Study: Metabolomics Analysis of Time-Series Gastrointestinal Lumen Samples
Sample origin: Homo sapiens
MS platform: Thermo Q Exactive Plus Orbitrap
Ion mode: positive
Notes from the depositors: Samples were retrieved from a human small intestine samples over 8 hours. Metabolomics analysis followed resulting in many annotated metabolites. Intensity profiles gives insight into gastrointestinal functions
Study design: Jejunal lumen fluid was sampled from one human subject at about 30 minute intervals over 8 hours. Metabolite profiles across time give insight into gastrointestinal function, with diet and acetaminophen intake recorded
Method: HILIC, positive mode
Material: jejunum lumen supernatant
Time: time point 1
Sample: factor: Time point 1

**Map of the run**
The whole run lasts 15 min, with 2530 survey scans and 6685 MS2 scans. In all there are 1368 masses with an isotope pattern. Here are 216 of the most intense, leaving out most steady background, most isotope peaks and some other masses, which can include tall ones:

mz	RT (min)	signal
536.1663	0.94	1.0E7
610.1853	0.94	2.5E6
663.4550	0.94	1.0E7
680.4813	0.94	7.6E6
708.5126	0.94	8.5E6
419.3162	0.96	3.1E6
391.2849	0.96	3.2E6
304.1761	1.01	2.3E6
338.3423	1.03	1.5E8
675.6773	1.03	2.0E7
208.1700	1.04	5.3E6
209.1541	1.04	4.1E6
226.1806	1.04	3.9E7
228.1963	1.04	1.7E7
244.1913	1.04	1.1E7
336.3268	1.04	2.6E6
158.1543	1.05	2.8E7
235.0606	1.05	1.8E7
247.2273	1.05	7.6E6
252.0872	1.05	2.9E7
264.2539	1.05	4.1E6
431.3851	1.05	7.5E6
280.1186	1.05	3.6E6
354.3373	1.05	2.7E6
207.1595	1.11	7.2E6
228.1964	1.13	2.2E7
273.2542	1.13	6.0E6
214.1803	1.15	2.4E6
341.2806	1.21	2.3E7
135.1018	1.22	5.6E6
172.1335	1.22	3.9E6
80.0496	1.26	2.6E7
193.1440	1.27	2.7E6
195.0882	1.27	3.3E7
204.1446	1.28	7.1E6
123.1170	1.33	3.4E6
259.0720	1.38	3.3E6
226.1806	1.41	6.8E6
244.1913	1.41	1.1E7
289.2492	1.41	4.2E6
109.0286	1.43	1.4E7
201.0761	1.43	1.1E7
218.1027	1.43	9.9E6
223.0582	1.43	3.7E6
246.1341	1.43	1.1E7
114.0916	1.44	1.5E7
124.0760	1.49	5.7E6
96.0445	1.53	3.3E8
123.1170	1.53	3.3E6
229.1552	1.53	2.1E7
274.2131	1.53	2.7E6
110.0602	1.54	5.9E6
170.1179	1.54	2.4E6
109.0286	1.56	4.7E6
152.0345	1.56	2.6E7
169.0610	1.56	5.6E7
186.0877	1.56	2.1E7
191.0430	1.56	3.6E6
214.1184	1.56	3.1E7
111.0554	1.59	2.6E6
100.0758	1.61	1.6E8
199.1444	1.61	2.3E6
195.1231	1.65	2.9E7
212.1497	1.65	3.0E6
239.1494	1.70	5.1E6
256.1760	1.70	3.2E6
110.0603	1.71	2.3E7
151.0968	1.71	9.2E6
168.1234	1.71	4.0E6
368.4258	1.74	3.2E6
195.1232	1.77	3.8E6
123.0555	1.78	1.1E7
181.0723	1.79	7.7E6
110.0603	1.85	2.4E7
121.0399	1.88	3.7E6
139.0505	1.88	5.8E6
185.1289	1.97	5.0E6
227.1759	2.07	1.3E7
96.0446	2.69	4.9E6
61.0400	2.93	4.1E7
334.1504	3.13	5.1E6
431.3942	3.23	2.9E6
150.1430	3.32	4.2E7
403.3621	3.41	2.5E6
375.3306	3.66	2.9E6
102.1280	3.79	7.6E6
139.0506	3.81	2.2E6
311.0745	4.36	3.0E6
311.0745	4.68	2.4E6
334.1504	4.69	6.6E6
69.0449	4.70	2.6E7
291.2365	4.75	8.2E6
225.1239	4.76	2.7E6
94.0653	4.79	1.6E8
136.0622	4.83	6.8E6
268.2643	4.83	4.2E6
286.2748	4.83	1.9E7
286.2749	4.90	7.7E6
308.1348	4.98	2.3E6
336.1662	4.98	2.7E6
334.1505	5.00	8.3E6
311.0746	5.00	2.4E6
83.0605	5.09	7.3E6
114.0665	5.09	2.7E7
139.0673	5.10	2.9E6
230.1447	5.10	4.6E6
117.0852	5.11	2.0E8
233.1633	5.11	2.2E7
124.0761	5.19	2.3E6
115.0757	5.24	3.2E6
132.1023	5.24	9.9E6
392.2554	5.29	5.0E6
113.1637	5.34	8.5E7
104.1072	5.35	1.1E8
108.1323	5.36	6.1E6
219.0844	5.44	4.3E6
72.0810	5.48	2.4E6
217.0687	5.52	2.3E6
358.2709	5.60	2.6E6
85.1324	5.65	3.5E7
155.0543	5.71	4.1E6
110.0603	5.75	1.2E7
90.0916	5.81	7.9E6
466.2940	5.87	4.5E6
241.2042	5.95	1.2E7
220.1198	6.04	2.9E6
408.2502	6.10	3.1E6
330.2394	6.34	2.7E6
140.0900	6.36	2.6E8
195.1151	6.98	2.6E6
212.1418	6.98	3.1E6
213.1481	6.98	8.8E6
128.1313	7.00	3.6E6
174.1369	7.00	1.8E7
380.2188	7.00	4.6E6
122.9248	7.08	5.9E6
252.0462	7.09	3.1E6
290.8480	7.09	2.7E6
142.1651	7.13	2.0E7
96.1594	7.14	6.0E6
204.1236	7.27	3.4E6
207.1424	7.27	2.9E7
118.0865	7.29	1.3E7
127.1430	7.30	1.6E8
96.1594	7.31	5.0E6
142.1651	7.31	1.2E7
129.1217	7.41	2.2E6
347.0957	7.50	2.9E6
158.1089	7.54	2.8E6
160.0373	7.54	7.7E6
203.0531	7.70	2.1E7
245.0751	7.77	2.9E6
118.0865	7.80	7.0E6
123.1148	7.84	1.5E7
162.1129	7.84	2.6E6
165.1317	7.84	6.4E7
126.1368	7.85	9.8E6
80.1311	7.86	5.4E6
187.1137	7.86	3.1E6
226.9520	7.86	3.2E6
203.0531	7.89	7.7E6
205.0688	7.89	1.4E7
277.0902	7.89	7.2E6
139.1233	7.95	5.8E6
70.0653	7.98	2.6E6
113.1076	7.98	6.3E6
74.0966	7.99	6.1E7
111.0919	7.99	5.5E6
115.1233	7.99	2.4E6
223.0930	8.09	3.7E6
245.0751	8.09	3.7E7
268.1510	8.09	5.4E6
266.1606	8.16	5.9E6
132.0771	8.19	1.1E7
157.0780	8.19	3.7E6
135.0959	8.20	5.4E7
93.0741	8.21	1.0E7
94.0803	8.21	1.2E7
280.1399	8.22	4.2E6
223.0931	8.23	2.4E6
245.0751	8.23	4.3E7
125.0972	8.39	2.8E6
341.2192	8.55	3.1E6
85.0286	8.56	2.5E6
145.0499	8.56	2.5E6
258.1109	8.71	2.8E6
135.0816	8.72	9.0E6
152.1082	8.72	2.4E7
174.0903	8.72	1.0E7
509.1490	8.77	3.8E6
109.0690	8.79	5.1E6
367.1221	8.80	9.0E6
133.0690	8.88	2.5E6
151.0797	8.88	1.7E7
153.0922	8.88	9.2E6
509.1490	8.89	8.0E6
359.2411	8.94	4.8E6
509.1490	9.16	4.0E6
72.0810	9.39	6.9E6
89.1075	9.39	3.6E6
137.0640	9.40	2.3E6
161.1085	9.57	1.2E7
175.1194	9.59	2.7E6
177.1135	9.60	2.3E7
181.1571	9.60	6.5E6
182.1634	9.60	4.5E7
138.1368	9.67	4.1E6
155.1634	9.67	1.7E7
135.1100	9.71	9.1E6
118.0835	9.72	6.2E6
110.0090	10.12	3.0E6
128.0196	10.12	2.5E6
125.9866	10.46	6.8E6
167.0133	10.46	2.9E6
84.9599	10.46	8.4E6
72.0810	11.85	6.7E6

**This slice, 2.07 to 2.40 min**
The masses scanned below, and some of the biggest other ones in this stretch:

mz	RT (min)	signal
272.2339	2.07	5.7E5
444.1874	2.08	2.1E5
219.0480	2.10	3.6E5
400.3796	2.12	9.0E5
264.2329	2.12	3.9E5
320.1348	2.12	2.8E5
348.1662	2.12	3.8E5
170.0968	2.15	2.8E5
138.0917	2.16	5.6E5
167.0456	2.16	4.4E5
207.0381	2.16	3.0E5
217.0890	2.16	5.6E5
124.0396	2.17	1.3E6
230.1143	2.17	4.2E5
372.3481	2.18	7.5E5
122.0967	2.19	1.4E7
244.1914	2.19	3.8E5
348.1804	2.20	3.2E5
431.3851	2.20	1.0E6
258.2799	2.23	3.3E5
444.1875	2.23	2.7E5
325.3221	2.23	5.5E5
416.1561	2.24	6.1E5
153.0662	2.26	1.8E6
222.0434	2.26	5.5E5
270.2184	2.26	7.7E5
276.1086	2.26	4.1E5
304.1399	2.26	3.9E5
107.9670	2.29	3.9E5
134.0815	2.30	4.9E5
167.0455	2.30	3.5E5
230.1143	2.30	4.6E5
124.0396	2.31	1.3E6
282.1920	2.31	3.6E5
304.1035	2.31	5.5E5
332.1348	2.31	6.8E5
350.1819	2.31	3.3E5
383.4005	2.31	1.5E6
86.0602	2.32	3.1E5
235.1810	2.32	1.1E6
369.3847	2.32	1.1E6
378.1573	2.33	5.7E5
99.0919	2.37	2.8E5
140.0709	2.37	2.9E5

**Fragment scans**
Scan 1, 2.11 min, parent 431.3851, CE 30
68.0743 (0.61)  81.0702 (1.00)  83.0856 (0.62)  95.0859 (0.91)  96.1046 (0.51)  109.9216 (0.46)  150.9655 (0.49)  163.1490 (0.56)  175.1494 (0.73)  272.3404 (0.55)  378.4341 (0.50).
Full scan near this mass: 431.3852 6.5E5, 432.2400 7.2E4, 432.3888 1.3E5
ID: Ion formula probably C24H51N2O4+. This scan alone may not settle the call. (p = 0.69).
Peaks: m/z 175.1494 C13H19+; m/z 163.1490 C12H19+; m/z 95.0859 C7H11+; m/z 83.0856 C6H11+; m/z 81.0702 C6H9+

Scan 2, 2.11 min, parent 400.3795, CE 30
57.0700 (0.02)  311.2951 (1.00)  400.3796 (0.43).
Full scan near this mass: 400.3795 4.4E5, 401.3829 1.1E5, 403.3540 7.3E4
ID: Ion formula probably C24H50NO3+. (p = 0.89).
Peaks: m/z 400.3796 C24H50NO3+ precursor; m/z 311.2951 C20H39O2+ (C4H11NO lost)

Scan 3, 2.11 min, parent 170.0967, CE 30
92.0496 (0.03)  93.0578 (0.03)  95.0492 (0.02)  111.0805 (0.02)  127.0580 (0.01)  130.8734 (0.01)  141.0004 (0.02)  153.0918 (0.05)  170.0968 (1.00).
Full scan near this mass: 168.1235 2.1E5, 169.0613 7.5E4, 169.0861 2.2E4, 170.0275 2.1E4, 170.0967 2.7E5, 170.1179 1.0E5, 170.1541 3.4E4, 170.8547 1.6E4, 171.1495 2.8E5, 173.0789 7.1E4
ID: Ion formula C12H12N+; adduct and structure open.

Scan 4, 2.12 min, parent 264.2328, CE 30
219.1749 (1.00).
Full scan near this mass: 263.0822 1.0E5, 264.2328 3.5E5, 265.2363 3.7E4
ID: Ion formula probably C17H30NO+. This scan alone may not settle the call. (p = 0.79).
Peaks: m/z 219.1749 C15H23O+ (C2H7N lost)

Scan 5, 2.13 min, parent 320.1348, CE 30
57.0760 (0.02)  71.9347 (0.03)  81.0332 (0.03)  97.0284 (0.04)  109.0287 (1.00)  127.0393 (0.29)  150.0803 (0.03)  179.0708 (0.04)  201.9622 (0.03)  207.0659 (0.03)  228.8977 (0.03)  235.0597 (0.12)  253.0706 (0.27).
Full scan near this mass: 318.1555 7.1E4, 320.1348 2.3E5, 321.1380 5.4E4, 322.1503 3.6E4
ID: Ion formula C13H22NO8+; adduct and structure open. (p = 0.97).
Peaks: m/z 253.0706 C12H13O6+; m/z 235.0597 C12H11O5+; m/z 127.0393 C6H7O3+; m/z 109.0287 C6H5O2+; m/z 97.0284 C5H5O2+

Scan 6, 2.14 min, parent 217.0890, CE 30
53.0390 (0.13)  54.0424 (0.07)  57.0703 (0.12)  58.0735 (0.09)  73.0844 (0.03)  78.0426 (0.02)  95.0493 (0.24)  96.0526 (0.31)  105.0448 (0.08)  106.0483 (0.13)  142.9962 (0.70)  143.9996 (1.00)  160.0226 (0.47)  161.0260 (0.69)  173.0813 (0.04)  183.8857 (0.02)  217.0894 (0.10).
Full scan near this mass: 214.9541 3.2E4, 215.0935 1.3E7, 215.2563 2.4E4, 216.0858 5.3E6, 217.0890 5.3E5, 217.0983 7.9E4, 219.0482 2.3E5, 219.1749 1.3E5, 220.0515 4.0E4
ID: Reads as magnesium adduct ion (MgC4H16N3O4Na+). (p = 0.55)

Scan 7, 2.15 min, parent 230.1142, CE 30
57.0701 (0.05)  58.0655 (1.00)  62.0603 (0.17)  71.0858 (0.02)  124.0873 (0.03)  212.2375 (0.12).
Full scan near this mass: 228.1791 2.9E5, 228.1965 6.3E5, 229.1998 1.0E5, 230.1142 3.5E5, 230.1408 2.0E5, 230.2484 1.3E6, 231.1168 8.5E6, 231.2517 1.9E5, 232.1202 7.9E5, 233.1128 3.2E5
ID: Fragments with one fitting formula: 62.0603 C2H8NO+, 58.0655 C3H8N+, 57.0701 C4H9+. The spectrum may be mixed.

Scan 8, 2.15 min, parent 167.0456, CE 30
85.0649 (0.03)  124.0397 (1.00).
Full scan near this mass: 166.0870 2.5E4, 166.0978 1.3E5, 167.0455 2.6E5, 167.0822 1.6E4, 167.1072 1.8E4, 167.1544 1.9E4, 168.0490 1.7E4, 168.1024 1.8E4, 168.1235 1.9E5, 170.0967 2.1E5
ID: C7H7N2O3+; most likely C7H6N2O3 as [M+H]+. No structure assigned. (p = 0.72).
Peaks: m/z 124.0397 C6H6NO2+ (HNCO lost)

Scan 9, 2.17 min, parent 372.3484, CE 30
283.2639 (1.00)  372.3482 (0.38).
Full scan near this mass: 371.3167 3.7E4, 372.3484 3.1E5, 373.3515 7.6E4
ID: Likely 2-hexadecanoyloxyethyl-(2-hydroxyethyl)-dimethylazanium, CCCCCCCCCCCCCCCC(=O)OCC[N+](C)(C)CCO or a close isomer (C22H46NO3, [M]+). (p = 0.72).
Peaks: m/z 372.3482 C22H46NO3+ precursor; m/z 283.2639 C18H35O2+ (C4H11NO lost)

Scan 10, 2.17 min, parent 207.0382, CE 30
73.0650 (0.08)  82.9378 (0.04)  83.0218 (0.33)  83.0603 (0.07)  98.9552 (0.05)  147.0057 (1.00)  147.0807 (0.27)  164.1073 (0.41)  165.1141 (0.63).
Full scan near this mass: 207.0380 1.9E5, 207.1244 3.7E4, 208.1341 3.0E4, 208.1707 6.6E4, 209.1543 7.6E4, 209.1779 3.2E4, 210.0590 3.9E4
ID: Fragments with one fitting formula: 83.0603 C4H7N2+.

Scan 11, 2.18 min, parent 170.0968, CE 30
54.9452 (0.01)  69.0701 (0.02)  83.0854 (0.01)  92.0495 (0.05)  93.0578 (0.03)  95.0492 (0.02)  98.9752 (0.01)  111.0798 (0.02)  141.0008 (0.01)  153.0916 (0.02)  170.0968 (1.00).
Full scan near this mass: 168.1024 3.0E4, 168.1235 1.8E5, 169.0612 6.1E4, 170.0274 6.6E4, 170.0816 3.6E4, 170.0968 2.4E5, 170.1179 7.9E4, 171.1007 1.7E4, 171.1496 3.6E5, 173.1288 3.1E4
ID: Ion formula C12H12N+; adduct and structure open.

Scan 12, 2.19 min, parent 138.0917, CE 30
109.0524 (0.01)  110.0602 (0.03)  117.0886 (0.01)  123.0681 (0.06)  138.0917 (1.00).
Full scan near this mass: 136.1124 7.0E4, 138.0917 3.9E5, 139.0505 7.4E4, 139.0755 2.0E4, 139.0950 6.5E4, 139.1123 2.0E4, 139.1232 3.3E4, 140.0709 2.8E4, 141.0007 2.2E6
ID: C8H12NO+; most likely C8H11NO as [M+H]+. No structure assigned. (p = 0.93).
Structure candidates for C8H11NO [M+H]+, most likely first: 13% 4-(ethylamino)phenol, CCNc1ccc(O)cc1; 87% something else
Peaks: m/z 138.0917 C8H12NO+ precursor; m/z 123.0681 C7H9NO+•; m/z 110.0602 C6H8NO+ (C2H4 lost); m/z 109.0524 C6H7NO+•

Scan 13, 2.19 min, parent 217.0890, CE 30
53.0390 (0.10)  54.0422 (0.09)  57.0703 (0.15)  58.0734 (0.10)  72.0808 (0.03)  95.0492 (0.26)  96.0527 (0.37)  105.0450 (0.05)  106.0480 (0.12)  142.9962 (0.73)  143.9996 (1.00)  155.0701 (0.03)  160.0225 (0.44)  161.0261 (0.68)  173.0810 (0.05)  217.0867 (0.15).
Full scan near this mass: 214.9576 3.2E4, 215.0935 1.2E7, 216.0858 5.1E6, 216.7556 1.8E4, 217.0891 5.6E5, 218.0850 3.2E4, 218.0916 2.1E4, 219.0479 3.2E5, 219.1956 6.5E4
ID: Reads as magnesium adduct ion (MgC4H16N3O4Na+). (p = 0.55)

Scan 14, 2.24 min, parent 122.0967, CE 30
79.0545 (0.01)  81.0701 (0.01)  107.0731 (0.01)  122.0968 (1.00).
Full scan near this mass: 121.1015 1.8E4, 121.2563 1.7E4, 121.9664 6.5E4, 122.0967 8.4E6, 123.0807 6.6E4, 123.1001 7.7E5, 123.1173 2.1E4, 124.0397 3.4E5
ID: Ion formula C8H12N+; adduct and structure open. (p = 1.00).
Peaks: m/z 122.0968 C8H12N+ precursor; m/z 107.0731 C7H9N+•; m/z 81.0701 C6H9+ (C2H3N lost); m/z 79.0545 C6H7+ (C2H5N lost)

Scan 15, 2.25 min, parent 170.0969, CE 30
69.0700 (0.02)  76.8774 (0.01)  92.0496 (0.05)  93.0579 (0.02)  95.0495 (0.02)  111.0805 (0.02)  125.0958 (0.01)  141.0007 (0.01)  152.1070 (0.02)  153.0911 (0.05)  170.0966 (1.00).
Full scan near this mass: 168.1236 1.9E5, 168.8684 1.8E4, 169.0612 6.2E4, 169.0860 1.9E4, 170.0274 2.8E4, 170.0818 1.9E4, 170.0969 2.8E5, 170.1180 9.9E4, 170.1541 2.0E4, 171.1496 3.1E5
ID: Ion formula C12H12N+; adduct and structure open.

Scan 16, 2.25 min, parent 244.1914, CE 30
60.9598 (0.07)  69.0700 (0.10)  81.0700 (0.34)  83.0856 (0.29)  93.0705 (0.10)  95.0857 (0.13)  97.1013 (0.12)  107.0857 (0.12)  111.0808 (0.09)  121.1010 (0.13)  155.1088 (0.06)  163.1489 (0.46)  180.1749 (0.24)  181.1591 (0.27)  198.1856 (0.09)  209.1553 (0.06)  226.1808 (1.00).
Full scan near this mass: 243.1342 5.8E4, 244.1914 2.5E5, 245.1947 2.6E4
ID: C13H26NO3+; most likely C13H25NO3 as [M+H]+. No structure assigned. (p = 0.95).
Structure candidates for C13H25NO3 [M+H]+, most likely first: 16% 12-formamidododecanoic acid, O=CNCCCCCCCCCCCC(=O)O; 9% N-Undecanoylglycine, CCCCCCCCCCC(=O)NCC(=O)O; 3% 13-amino-13-oxotridecanoic acid, NC(=O)CCCCCCCCCCCC(=O)O (in silico); 72% something else
Peaks: m/z 226.1808 C13H24NO2+ (H2O lost); m/z 198.1856 C12H24NO+ (CH2O2 lost); m/z 181.1591 C12H21O+ (CH5NO2 lost); m/z 180.1749 C12H22N+ (CH2O2 + H2O lost); m/z 163.1489 C12H19+; m/z 121.1010 C9H13+; m/z 111.0808 C7H11O+; m/z 107.0857 C8H11+; m/z 97.1013 C7H13+; m/z 95.0857 C7H11+; m/z 93.0705 C7H9+; m/z 83.0856 C6H11+; m/z 81.0700 C6H9+; m/z 69.0700 C5H9+

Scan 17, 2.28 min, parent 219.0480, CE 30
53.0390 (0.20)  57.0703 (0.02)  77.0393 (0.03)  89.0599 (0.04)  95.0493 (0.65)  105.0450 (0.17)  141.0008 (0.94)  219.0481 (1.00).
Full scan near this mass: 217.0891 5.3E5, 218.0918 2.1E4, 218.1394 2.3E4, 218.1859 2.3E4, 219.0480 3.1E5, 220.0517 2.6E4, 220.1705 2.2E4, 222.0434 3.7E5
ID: C12H11O2S+; most likely C12H10O2S as [M+H]+. No structure assigned. (p = 1.00). Class: Benzene and substituted derivatives.
Structure candidates for C12H10O2S [M+H]+, most likely first: 45% Diphenylsulfone, O=S(=O)(c1ccccc1)c1ccccc1; 55% something else
Peaks: m/z 219.0481 C12H11O2S+ precursor; m/z 141.0008 C6H5O2S+ (C6H6 lost); m/z 95.0493 C6H7O+; m/z 53.0390 C4H5+

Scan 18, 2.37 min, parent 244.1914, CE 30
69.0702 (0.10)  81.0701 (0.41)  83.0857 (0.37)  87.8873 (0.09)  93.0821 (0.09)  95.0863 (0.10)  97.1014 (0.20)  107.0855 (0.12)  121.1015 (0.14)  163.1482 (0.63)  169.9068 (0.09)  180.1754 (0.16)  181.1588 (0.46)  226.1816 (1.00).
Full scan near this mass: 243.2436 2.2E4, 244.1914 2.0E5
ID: C13H26NO3+; most likely C13H25NO3 as [M+H]+. No structure assigned. (p = 0.96).
Structure candidates for C13H25NO3 [M+H]+, most likely first: 16% 12-formamidododecanoic acid, O=CNCCCCCCCCCCCC(=O)O; 9% N-Undecanoylglycine, CCCCCCCCCCC(=O)NCC(=O)O; 3% 13-amino-13-oxotridecanoic acid, NC(=O)CCCCCCCCCCCC(=O)O (in silico); 72% something else
Peaks: m/z 226.1816 C13H24NO2+ (H2O lost); m/z 181.1588 C12H21O+ (CH5NO2 lost); m/z 180.1754 C12H22N+ (CH2O2 + H2O lost); m/z 163.1482 C12H19+; m/z 121.1015 C9H13+; m/z 107.0855 C8H11+; m/z 97.1014 C7H13+; m/z 95.0863 C7H11+; m/z 83.0857 C6H11+; m/z 81.0701 C6H9+; m/z 69.0702 C5H9+

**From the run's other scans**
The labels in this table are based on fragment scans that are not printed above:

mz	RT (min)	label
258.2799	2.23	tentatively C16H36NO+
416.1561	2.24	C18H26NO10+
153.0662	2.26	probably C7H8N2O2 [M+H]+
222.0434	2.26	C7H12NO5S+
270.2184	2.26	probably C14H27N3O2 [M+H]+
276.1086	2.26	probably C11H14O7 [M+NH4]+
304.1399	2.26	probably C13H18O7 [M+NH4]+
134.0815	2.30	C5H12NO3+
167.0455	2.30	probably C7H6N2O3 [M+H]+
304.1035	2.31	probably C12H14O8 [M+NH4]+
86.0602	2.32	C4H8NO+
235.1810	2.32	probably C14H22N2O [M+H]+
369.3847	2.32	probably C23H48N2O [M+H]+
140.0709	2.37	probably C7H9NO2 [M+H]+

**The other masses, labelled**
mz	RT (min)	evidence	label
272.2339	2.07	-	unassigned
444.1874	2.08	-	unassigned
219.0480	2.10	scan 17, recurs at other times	probably C12H10O2S [M+H]+ (perhaps background, or a peak's tail)
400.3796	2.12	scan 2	tentatively C24H50NO3+
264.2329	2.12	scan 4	tentatively C17H30NO+
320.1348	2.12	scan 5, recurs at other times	C13H22NO8+ (perhaps background, or a peak's tail)
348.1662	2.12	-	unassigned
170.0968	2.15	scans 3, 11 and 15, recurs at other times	probably C12H12N+ (perhaps background, or a peak's tail)
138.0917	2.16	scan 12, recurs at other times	probably C8H11NO [M+H]+ (perhaps background, or a peak's tail)
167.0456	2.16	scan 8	probably C7H6N2O3 [M+H]+
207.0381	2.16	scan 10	unassigned
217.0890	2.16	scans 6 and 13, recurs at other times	probably a magnesium adduct ion (perhaps background, or a peak's tail)
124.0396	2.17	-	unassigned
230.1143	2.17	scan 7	unassigned
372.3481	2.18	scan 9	likely 2-hexadecanoyloxyethyl-(2-hydroxyethyl)-dimethylazanium or an isomer, C22H46NO3 [M]+
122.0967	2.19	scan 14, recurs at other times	C8H12N+ (perhaps background, or a peak's tail)
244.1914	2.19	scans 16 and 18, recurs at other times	probably C13H25NO3 [M+H]+ (perhaps background, or a peak's tail)
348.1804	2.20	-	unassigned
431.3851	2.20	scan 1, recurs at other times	tentatively C24H51N2O4+ (perhaps background, or a peak's tail)
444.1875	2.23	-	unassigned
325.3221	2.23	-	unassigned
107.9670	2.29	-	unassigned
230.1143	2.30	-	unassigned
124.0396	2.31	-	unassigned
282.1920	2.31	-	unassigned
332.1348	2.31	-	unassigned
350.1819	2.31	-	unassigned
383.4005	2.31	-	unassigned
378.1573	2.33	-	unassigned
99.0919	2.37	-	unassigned